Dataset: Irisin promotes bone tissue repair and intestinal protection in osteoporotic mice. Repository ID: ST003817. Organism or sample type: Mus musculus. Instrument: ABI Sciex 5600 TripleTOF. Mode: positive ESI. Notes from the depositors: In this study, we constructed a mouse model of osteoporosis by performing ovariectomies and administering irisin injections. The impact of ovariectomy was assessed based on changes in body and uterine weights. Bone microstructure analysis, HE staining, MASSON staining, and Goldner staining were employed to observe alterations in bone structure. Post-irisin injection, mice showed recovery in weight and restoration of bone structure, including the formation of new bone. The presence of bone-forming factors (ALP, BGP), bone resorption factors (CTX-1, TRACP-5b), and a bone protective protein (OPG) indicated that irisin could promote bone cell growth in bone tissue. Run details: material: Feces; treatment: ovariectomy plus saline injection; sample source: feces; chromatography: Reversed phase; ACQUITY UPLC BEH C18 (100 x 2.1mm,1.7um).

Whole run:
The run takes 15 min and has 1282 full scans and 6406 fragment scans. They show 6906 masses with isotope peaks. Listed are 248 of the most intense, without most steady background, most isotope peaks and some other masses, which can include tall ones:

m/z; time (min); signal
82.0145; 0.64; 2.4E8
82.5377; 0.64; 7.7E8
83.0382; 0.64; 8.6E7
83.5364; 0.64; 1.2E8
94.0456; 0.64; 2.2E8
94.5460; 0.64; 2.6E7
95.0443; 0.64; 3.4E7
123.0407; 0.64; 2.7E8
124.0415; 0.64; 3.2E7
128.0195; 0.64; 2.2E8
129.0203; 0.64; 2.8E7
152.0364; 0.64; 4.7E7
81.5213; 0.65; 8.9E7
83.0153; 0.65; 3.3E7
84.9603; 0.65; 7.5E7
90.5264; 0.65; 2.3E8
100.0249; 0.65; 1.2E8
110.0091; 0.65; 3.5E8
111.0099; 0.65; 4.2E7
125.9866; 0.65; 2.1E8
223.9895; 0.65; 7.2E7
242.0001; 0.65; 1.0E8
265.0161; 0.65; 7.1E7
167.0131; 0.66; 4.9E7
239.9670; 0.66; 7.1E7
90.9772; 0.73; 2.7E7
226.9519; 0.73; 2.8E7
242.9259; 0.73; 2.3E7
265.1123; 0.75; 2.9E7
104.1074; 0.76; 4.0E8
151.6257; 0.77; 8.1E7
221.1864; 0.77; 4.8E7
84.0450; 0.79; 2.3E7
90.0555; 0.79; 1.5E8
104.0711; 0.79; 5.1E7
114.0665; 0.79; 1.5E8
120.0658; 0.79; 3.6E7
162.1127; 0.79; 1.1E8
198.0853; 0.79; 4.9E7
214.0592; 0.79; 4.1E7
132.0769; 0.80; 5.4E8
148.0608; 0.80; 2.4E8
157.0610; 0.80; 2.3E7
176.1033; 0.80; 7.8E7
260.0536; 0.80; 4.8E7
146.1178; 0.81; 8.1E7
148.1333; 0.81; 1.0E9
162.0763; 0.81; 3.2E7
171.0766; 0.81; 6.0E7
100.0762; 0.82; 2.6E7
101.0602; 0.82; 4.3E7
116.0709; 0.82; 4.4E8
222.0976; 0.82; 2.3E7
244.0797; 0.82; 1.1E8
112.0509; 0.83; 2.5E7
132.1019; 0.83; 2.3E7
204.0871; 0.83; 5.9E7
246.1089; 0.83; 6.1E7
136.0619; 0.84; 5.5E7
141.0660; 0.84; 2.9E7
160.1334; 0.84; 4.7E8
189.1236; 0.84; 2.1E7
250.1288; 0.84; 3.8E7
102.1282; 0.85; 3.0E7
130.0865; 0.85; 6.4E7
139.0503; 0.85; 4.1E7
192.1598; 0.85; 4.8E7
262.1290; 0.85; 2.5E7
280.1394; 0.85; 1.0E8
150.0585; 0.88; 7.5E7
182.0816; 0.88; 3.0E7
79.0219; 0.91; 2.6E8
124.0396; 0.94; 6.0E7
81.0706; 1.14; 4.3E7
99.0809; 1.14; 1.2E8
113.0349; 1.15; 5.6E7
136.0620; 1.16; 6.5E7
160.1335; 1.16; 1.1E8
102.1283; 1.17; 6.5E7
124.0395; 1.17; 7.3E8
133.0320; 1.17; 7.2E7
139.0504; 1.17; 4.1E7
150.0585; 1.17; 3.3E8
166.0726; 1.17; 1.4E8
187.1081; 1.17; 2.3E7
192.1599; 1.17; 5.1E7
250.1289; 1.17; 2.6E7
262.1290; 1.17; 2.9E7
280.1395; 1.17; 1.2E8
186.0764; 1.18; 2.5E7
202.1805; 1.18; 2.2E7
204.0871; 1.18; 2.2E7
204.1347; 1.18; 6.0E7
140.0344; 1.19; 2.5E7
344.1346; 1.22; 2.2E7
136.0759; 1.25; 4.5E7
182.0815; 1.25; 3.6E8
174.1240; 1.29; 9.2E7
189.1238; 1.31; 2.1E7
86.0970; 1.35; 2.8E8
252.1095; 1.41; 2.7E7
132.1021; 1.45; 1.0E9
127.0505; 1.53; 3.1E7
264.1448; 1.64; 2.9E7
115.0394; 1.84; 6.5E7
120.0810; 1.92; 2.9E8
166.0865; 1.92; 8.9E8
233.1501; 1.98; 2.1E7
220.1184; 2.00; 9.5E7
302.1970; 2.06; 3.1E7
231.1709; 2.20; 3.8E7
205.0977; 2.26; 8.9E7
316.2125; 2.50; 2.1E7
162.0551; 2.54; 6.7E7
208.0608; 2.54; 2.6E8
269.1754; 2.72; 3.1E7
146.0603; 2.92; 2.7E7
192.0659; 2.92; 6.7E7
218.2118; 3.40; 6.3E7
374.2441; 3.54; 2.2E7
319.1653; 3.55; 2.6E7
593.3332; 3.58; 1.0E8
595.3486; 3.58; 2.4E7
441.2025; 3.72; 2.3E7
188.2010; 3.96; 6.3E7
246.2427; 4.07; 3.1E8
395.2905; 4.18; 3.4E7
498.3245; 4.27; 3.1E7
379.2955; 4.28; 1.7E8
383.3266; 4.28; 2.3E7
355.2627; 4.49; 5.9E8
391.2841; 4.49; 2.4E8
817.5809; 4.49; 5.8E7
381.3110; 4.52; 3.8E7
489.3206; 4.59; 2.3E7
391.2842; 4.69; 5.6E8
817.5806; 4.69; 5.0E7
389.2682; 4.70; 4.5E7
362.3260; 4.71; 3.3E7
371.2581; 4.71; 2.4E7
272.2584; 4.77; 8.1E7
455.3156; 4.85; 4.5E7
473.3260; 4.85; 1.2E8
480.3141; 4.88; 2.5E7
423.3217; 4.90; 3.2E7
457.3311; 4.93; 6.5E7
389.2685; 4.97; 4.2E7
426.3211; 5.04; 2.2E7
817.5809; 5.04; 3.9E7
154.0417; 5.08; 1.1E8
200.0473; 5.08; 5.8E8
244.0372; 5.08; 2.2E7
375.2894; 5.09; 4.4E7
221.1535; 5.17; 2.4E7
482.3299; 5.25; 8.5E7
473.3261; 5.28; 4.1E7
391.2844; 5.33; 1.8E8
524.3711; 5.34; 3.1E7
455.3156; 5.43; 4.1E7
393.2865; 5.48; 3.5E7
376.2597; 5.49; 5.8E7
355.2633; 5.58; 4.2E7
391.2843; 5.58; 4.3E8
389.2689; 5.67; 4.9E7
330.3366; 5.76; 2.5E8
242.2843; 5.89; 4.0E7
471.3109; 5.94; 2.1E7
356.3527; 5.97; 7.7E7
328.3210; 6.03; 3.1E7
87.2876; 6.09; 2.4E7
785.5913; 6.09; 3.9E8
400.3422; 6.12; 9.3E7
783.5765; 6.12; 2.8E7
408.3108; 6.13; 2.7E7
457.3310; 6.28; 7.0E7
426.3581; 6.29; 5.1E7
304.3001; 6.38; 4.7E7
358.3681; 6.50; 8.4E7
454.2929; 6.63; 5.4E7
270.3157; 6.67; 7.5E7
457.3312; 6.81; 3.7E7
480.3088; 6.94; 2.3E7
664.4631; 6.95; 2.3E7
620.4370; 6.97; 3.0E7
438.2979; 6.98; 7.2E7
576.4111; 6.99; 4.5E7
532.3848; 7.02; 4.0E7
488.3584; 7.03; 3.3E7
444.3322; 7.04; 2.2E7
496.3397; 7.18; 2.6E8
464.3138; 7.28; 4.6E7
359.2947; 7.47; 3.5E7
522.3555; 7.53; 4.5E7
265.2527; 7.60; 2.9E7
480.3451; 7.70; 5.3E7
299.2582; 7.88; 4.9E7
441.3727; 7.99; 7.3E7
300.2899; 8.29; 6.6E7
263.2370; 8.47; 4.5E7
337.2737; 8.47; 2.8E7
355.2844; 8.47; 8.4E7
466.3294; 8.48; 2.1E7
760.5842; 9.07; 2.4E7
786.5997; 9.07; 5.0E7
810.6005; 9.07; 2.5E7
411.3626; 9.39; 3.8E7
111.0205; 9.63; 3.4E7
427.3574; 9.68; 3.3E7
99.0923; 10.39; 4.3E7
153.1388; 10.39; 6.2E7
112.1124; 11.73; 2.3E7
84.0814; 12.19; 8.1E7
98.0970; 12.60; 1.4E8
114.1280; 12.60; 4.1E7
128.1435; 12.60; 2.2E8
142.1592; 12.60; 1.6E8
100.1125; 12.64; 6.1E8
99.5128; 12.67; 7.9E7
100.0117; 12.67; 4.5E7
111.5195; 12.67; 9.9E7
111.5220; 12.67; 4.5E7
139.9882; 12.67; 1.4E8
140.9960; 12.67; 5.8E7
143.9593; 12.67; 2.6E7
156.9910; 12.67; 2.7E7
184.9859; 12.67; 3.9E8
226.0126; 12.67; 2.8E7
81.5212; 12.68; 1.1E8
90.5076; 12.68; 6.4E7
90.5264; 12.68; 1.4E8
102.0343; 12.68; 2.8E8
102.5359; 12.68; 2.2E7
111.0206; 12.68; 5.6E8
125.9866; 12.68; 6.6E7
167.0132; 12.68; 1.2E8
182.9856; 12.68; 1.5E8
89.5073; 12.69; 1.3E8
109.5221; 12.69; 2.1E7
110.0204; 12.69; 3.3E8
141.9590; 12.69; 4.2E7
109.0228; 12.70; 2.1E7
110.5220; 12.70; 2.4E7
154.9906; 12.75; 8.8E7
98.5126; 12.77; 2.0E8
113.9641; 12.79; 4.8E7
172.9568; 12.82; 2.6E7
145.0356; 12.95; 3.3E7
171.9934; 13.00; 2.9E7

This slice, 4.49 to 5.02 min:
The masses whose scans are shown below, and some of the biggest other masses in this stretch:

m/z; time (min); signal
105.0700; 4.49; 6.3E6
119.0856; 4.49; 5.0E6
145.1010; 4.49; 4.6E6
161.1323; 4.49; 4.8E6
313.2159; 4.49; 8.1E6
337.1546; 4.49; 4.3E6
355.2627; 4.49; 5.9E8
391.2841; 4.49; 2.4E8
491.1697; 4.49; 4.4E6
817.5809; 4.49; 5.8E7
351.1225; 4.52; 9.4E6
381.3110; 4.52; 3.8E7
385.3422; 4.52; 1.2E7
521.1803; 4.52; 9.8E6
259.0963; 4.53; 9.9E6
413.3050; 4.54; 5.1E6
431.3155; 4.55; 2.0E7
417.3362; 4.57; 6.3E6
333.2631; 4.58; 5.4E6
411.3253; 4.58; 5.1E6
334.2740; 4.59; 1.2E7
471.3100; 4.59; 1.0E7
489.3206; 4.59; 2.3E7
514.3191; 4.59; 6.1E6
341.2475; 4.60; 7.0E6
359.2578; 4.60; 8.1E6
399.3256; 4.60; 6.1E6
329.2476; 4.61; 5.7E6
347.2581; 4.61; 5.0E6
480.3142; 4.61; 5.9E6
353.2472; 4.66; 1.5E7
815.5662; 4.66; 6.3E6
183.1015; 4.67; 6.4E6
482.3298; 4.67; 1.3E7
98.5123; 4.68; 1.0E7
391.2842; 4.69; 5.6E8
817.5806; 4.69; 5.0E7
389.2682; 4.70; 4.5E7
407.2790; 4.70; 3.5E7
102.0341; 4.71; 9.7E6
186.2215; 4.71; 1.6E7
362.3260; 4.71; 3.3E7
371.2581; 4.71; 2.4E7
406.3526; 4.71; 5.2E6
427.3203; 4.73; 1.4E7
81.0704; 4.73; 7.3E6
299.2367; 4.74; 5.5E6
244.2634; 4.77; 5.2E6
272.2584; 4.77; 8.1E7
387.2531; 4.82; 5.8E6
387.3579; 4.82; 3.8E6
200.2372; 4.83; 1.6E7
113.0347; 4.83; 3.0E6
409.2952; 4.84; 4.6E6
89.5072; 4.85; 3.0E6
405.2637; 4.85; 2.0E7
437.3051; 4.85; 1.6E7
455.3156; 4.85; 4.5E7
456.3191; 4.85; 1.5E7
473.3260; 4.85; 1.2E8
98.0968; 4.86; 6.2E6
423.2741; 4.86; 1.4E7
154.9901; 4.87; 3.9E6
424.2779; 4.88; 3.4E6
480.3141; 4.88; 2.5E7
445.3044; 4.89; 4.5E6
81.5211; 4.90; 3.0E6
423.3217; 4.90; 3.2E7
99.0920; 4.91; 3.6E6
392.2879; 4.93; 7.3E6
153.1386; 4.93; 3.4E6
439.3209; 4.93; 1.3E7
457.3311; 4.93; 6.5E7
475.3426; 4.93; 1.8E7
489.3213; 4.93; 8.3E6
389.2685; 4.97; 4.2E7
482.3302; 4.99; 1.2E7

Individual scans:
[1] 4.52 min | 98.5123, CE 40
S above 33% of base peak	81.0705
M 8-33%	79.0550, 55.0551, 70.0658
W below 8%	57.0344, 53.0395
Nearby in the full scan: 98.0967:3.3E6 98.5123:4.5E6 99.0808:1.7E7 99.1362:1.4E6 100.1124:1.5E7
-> Unknown. The spectrum may be mixed.

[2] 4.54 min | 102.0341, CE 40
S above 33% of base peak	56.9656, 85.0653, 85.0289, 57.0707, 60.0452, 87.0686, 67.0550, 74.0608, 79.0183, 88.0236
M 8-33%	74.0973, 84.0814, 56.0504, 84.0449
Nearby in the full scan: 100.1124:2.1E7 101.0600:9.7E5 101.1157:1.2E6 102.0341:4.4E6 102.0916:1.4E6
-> Not annotated.

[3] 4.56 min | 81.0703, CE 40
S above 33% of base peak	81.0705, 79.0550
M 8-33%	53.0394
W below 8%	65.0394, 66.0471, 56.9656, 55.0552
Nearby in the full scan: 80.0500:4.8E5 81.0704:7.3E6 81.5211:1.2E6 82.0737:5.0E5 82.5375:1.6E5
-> Composition C6H9+; not identified further.

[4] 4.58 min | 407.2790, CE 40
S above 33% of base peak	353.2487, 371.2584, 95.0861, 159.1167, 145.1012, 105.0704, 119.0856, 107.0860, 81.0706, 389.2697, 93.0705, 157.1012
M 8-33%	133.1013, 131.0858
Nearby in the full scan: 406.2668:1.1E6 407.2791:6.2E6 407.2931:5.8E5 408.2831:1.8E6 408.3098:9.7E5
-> Likely formula C24H38O5 ([M+H]+, ion C24H39O5+). Estimated probability 0.85.
Ranked candidates for C24H38O5 [M+H]+: 5% CC(CCC(=O)O)C1CCC2C3C(=O)C(O)C4CC(O)CCC4(C)C3CCC12C | 4% 3alpha,12beta-Dihydroxy-11-oxo-5beta-cholan-24-oic Acid, CC(CCC(=O)O)C1CCC2C3CCC4CC(O)CCC4(C)C3C(=O)C(O)C12C | 3% CC(CCC(=O)O)C1CCC2C3C(=O)CC4CC(O)CCC4(C)C3C(O)CC12C | 3% CC12CCC(O)CC1C(=O)CC1C2CCC2(C)C(C(CO)CCC(=O)O)CCC12 (in silico) | 85% other
Assigned peaks: 81.0706: C6H9+ | 93.0705: C7H9+ | 95.0861: C7H11+ | 105.0704: C8H9+ | 107.0860: C8H11+ | 119.0856: C9H11+ | 131.0858: C10H11+ | 133.1013: C10H13+ | 145.1012: C11H13+ | 157.1012: C12H13+ | 159.1167: C12H15+ | 353.2487: C24H33O2+ | 371.2584: C24H35O3+ | 389.2697: C24H37O4+

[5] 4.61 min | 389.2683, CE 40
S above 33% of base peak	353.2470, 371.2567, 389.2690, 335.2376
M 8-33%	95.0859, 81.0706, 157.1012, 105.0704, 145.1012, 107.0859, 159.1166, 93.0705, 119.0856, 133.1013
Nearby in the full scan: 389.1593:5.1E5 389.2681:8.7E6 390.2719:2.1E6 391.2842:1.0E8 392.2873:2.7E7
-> Appears at about the same time as scan 4, and together they fit one molecule, C24H38O5, as [M+H]+ there and [M+H-H2O]+ here. The ion is then C24H37O4+.
Assigned peaks: 81.0706: C6H9+ | 93.0705: C7H9+ | 95.0859: C7H11+ | 105.0704: C8H9+ | 107.0859: C8H11+ | 119.0856: C9H11+ | 133.1013: C10H13+ | 145.1012: C11H13+ | 157.1012: C12H13+ | 159.1166: C12H15+ | 335.2376: C24H31O+ | 389.2690: C24H37O4+ (precursor)

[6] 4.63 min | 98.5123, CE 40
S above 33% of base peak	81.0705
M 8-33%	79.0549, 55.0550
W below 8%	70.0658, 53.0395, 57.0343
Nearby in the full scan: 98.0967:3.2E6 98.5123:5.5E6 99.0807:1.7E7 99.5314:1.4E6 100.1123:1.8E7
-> Not annotated. The spectrum may be mixed.

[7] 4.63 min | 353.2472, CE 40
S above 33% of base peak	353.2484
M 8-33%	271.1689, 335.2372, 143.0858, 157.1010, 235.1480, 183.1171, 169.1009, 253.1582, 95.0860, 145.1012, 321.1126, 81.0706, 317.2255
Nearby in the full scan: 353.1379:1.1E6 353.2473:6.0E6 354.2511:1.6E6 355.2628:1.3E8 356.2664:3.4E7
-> Composition C24H33O2+; not identified further. Estimated probability 0.99. Class: Steroids and steroid derivatives. May be an in-source fragment.
Assigned peaks: 81.0706: C6H9+ | 95.0860: C7H11+ | 143.0858: C11H11+ | 145.1012: C11H13+ | 157.1010: C12H13+ | 169.1009: C13H13+ | 183.1171: C14H15+ | 235.1480: C18H19+ | 335.2372: C24H31O+ | 353.2484: C24H33O2+ (precursor)

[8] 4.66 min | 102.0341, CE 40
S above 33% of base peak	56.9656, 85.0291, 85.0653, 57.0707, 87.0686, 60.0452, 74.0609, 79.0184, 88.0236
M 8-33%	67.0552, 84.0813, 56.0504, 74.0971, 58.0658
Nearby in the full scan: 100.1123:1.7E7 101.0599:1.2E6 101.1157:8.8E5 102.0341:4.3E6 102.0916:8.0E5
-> Not annotated.

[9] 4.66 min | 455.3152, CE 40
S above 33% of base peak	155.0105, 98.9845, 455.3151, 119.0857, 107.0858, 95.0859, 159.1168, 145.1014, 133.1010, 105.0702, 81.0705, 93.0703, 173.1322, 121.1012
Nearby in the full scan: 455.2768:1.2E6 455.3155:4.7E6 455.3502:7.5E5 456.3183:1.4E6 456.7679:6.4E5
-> Composition C29H43O4+; not identified further. Estimated probability 0.93.
Ranked candidates for C29H42O4 [M+H]+: 6% C=C1C(O)CCC2(C)C1CCC1(C)C2C2OC2C23OC(=O)C4(CCC(C)(C)CC42)CCC13C | 6% C=C(C)C1CCC2(C)C3C(CC4C5C(C(=C)C)CCC5(C(=O)O)CCC42C)OC(=O)CCC13 | 88% other
Assigned peaks: 81.0705: C6H9+ | 93.0703: C7H9+ | 95.0859: C7H11+ | 105.0702: C8H9+ | 107.0858: C8H11+ | 119.0857: C9H11+ | 121.1012: C9H13+ | 133.1010: C10H13+ | 145.1014: C11H13+ | 159.1168: C12H15+ | 173.1322: C13H17+ | 455.3151: C29H43O4+ (precursor)

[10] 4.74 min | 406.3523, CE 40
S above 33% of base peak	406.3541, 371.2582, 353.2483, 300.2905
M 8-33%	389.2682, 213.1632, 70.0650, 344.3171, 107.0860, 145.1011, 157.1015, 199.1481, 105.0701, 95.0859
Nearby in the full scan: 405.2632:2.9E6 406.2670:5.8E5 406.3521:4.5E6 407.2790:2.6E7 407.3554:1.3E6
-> Low-mass fragments fit 157.1015 C12H13+, 145.1011 C11H13+, 107.0860 C8H11+, 105.0701 C8H9+, 95.0859 C7H11+, 70.0650 C4H8N+. Possible markers: 70.0650 (proline immonium).

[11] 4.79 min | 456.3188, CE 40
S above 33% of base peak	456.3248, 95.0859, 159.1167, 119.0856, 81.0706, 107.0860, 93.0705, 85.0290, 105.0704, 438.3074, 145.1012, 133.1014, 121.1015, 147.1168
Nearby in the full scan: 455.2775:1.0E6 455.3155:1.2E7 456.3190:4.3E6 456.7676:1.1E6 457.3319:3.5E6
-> Composition C29H43O4+; not identified further. The selected precursor is its M+1 isotope peak. Estimated probability 0.93.

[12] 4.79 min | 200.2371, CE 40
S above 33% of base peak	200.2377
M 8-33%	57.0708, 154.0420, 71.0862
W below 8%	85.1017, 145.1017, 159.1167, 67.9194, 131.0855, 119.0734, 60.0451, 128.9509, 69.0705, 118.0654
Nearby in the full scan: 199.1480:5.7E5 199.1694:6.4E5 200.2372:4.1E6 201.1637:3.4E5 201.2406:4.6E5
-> Tentative composition C13H30N+. Estimated probability 0.81. Class: Organonitrogen compounds.
Assigned peaks: 57.0708: C4H9+ | 69.0705: C5H9+ | 71.0862: C5H11+ | 85.1017: C6H13+ | 200.2377: C13H30N+ (precursor)

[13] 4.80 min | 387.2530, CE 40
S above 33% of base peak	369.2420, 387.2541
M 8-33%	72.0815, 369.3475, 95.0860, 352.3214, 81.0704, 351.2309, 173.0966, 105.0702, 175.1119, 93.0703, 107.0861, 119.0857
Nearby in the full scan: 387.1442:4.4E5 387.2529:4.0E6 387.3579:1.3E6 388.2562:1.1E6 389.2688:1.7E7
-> Composition C24H35O4+; not identified further.

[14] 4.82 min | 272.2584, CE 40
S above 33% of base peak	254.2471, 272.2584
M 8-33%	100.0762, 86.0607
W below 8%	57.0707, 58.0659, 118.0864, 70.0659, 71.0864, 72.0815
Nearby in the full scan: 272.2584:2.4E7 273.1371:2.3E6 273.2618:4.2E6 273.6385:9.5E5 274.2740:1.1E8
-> Likely formula C16H33NO2 ([M+H]+, ion C16H34NO2+).

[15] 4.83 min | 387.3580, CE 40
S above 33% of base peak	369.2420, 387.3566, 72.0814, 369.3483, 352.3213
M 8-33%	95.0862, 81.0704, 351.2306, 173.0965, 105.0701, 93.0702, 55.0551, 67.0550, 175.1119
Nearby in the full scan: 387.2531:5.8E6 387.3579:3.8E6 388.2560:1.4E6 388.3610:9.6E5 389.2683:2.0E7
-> Losses from the precursor: H2O to 369.3483, H2O + NH3 to 352.3213. Low-mass fragments fit 105.0701 C8H9+, 95.0862 C7H11+, 93.0702 C7H9+, 81.0704 C6H9+, 72.0814 C4H10N+, 67.0550 C5H7+, 55.0551 C4H7+. The spectrum may be mixed.

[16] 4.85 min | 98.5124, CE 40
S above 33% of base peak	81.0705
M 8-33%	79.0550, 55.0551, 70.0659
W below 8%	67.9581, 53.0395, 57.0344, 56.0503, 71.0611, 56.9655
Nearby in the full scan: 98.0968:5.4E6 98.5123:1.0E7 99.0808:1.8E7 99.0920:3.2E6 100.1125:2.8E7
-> No annotation. The spectrum may be mixed.

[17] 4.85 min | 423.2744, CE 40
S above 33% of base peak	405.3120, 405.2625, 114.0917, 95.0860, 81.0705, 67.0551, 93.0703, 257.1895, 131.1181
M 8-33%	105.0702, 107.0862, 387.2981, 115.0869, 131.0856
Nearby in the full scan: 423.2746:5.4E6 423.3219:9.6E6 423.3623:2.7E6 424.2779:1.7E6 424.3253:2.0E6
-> Composition C24H39O6+; not identified further. This ion alone may not settle the call. Estimated probability 0.97. The spectrum may be mixed.
Assigned peaks: 67.0551: C5H7+ | 81.0705: C6H9+ | 93.0703: C7H9+ | 95.0860: C7H11+ | 105.0702: C8H9+ | 107.0862: C8H11+ | 131.0856: C10H11+

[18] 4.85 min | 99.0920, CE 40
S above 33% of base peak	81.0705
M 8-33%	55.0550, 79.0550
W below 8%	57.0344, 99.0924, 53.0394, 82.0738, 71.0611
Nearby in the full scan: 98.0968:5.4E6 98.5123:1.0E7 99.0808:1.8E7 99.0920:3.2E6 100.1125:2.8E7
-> Low-mass fragments fit 55.0550 C4H7+. The spectrum may be mixed.

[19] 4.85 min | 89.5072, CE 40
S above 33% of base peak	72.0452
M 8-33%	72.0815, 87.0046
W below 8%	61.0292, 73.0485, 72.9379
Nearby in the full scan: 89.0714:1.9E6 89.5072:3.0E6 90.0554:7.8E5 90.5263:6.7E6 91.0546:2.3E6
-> No annotation. The spectrum may be mixed.

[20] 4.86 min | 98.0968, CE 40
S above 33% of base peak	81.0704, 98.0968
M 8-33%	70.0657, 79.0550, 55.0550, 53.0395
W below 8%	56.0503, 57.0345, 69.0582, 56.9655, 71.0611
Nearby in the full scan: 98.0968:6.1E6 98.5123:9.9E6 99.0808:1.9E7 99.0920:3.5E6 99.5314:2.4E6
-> Likely formula C6H11N ([M+H]+, ion C6H12N+). Estimated probability 0.72. The spectrum may be mixed.
Assigned peaks: 53.0395: C4H5+ | 55.0550: C4H7+ | 56.0503: C3H6N+ | 70.0657: C4H8N+ | 81.0704: C6H9+ | 98.0968: C6H12N+ (precursor)

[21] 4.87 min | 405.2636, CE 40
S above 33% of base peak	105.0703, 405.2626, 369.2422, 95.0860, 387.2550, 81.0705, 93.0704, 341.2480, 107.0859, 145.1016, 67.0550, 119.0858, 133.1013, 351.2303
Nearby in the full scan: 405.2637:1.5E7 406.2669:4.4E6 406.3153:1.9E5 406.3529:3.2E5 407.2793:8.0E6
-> Losses from the precursor: H2O to 387.2550, CH2O2 + H2O to 341.2480. Low-mass fragments fit 145.1016 C11H13+, 133.1013 C10H13+, 119.0858 C9H11+, 107.0859 C8H11+, 105.0703 C8H9+, 95.0860 C7H11+, 93.0704 C7H9+, 81.0705 C6H9+, 67.0550 C5H7+.

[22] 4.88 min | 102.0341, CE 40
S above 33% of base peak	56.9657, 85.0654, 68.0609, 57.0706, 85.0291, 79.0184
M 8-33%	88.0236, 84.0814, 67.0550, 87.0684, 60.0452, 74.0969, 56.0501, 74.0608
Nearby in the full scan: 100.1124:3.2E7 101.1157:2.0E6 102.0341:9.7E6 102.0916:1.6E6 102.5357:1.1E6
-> Unknown.

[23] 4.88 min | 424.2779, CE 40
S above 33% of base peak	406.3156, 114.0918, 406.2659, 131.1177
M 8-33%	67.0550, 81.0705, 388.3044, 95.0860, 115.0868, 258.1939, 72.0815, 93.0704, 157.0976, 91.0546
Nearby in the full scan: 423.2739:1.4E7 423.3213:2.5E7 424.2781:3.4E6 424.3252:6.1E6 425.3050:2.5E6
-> Low-mass fragments fit 157.0976 C7H13N2O2+, 115.0868 C5H11N2O+, 114.0918 C6H12NO+, 95.0860 C7H11+, 93.0704 C7H9+, 91.0546 C7H7+, 81.0705 C6H9+, 72.0815 C4H10N+, 67.0550 C5H7+. Possible markers: 91.0546 (benzyl or tropylium). The spectrum may be mixed.

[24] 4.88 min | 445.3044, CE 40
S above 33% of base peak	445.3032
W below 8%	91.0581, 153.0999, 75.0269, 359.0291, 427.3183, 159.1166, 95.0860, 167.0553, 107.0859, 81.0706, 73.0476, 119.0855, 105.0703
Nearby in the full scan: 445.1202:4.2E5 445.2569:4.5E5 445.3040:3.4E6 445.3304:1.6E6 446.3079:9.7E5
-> Likely formula C24H42N2O4 ([M+Na]+, ion C24H42N2NaO4+). This ion alone may not settle the call. Estimated probability 0.81.
Assigned peaks: 81.0706: C6H9+ | 95.0860: C7H11+ | 105.0703: C8H9+ | 107.0859: C8H11+ | 119.0855: C9H11+ | 153.0999: C6H14N2NaO+ | 159.1166: C12H15+ | 445.3032: C24H42N2NaO4+ (precursor)

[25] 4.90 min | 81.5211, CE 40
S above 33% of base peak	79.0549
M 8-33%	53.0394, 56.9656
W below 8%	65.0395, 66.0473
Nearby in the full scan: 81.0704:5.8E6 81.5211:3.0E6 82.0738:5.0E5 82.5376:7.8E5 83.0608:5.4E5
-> Not annotated. The spectrum may be mixed.

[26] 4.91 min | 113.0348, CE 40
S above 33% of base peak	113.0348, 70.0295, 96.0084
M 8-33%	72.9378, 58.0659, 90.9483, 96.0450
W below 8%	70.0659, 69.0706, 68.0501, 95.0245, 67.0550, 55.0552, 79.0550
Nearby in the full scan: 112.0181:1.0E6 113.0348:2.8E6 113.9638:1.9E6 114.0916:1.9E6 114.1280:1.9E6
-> [M+H]+ of C4H4N2O2; best candidate, uncertain: Uracil, O=c1cc[nH]c(=O)[nH]1. Estimated probability 0.60.
Ranked candidates for C4H4N2O2 [M+H]+: 60% Uracil, O=c1cc[nH]c(=O)[nH]1 | 40% other
Assigned peaks: 70.0295: C3H4NO+ | 95.0245: C4H3N2O+ | 96.0084: C4H2NO2+ | 113.0348: C4H5N2O2+ (precursor)

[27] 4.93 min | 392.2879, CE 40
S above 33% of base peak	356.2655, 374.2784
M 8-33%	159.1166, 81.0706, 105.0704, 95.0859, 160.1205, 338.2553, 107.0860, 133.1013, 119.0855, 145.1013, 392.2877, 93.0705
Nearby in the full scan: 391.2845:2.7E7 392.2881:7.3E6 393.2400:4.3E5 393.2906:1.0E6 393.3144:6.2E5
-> Likely formula C24H38O4 ([M+H]+, ion C24H39O4+). Estimated probability 0.76. Class: Steroids and steroid derivatives. The selected precursor is its M+1 isotope peak.

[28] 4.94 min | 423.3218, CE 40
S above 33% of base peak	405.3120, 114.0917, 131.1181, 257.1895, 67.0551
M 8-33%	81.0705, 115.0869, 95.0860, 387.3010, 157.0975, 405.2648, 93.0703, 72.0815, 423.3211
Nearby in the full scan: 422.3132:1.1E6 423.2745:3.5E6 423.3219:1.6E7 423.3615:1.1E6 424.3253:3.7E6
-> Elutes with scan 24, and together they fit one molecule, C24H42N2O4, as [M+Na]+ there and [M+H]+ here. That would make the ion C24H43N2O4+.
Assigned peaks: 67.0551: C5H7+ | 72.0815: C4H10N+ | 81.0705: C6H9+ | 93.0703: C7H9+ | 95.0860: C7H11+ | 114.0917: C6H12NO+ | 115.0869: C5H11N2O+ | 131.1181: C6H15N2O+ | 157.0975: C7H13N2O2+ | 387.3010: C24H39N2O2+ | 405.3120: C24H41N2O3+ | 423.3211: C24H43N2O4+ (precursor)

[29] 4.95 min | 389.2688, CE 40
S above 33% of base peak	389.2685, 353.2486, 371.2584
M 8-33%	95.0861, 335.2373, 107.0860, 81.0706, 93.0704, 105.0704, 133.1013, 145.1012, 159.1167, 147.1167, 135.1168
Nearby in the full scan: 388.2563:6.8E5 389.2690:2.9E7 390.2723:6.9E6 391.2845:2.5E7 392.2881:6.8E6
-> Composition C24H37O4+; not identified further. Estimated probability 1.00. Class: Steroids and steroid derivatives.
Assigned peaks: 81.0706: C6H9+ | 93.0704: C7H9+ | 95.0861: C7H11+ | 105.0704: C8H9+ | 107.0860: C8H11+ | 133.1013: C10H13+ | 135.1168: C10H15+ | 145.1012: C11H13+ | 147.1167: C11H15+ | 159.1167: C12H15+ | 335.2373: C24H31O+ | 353.2486: C24H33O2+ | 371.2584: C24H35O3+ | 389.2685: C24H37O4+ (precursor)

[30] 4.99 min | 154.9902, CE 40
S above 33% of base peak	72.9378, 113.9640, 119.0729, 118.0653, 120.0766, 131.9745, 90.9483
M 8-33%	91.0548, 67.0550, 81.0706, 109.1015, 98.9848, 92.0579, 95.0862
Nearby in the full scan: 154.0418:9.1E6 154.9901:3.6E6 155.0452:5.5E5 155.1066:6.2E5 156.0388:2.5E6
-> Probably not a sample metabolite as such: iron adduct ion, FeC4H7N2O+. This scan alone may not settle the call. Estimated probability 0.93.

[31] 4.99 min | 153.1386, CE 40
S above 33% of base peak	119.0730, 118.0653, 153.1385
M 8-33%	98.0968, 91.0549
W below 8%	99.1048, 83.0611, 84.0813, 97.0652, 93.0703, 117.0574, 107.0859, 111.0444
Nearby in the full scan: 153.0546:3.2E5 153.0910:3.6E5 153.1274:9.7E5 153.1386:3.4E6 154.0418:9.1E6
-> Composition C9H17N2+; not identified further. This scan alone may not settle the call. Much of the strong signal is not assigned to this ion.

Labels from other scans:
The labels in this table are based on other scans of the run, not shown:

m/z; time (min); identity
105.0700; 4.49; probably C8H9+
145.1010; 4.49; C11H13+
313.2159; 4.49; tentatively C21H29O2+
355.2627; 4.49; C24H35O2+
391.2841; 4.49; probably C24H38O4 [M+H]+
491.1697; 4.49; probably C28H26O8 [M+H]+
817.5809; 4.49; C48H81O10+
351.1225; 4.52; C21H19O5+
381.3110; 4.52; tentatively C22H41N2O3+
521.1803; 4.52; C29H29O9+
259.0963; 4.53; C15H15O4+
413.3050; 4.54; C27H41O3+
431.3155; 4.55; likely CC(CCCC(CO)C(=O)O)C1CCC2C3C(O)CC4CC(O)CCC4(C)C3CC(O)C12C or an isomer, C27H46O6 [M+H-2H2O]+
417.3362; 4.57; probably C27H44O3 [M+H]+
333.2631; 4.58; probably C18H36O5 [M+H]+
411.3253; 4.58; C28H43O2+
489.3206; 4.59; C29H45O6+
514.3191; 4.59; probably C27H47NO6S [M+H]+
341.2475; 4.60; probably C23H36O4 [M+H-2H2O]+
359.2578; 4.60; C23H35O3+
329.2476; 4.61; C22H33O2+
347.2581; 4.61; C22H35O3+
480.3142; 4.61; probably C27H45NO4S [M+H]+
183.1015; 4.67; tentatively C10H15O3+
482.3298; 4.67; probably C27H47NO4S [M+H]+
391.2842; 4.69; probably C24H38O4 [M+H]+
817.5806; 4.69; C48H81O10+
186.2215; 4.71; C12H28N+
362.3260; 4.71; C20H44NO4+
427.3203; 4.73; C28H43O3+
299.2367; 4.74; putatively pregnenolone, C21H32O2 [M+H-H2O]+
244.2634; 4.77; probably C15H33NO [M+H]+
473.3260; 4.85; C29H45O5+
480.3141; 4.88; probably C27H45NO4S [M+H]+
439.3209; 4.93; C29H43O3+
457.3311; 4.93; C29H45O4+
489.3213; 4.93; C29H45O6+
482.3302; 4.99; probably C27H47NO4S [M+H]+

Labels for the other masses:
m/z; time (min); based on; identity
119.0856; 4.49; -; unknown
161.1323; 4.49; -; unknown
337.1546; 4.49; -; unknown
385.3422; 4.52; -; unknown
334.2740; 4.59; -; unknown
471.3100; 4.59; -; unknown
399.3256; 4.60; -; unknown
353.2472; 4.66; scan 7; C24H33O2+
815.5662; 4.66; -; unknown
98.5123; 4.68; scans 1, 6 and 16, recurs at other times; unknown (perhaps background, or a peak's tail)
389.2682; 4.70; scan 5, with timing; probably [M+H-H2O]+ of the molecule that gives 407.2790 (C24H38O5)
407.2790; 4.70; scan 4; probably C24H38O5 [M+H]+
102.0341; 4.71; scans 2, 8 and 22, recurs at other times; unknown (perhaps background, or a peak's tail)
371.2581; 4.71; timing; probably [M+H-2H2O]+ of the molecule that gives 407.2790 (C24H38O5)
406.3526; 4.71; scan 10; unknown
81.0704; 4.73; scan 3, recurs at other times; probably C6H9+ (perhaps background, or a peak's tail)
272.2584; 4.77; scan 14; probably C16H33NO2 [M+H]+
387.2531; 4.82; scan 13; probably C24H35O4+
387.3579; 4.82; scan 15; unknown
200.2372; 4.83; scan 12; tentatively C13H30N+
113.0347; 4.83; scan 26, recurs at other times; tentatively Uracil, C4H4N2O2 [M+H]+ (perhaps background, or a peak's tail)
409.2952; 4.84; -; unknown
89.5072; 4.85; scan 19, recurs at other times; unknown (perhaps background, or a peak's tail)
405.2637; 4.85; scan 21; unknown
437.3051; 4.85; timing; probably [M+H-2H2O]+ of the molecule that gives 473.3260 (C29H44O5)
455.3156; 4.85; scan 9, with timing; probably [M+H-H2O]+ of the molecule that gives 473.3260 (C29H44O5)
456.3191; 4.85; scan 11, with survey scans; probably an isotope peak of 455.3156
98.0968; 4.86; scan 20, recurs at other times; probably C6H11N [M+H]+ (the spectrum may be mixed) (perhaps background, or a peak's tail)
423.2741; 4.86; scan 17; probably C24H39O6+ (the spectrum may be mixed)
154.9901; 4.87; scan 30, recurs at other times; probably an iron adduct ion (perhaps background, or a peak's tail)
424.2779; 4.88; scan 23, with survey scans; probably an isotope peak of 423.2741
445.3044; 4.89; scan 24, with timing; probably [M+Na]+ of the molecule that gives 423.3217 (C24H42N2O4)
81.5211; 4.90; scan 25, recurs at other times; unknown (perhaps background, or a peak's tail)
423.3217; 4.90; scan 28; probably C24H42N2O4 [M+H]+
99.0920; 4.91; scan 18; unknown
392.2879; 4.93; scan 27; perhaps an isotope peak of C24H39O4+
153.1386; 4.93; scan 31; probably C9H17N2+ (the spectrum may be mixed)
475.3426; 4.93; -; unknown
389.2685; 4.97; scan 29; C24H37O4+

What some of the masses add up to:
- At 4.70 min, 3 masses probably come from one molecule, C24H38O5: 407.2790 [M+H]+, 389.2682 [M+H-H2O]+ and 371.2581 [M+H-2H2O]+.
- At 4.85 min, 3 masses probably come from one molecule, C29H44O5: 473.3260 [M+H]+, 455.3156 [M+H-H2O]+ and 437.3051 [M+H-2H2O]+.
- At 4.90 min, 2 masses probably come from one molecule, C24H42N2O4: 423.3217 [M+H]+ and 445.3044 [M+Na]+.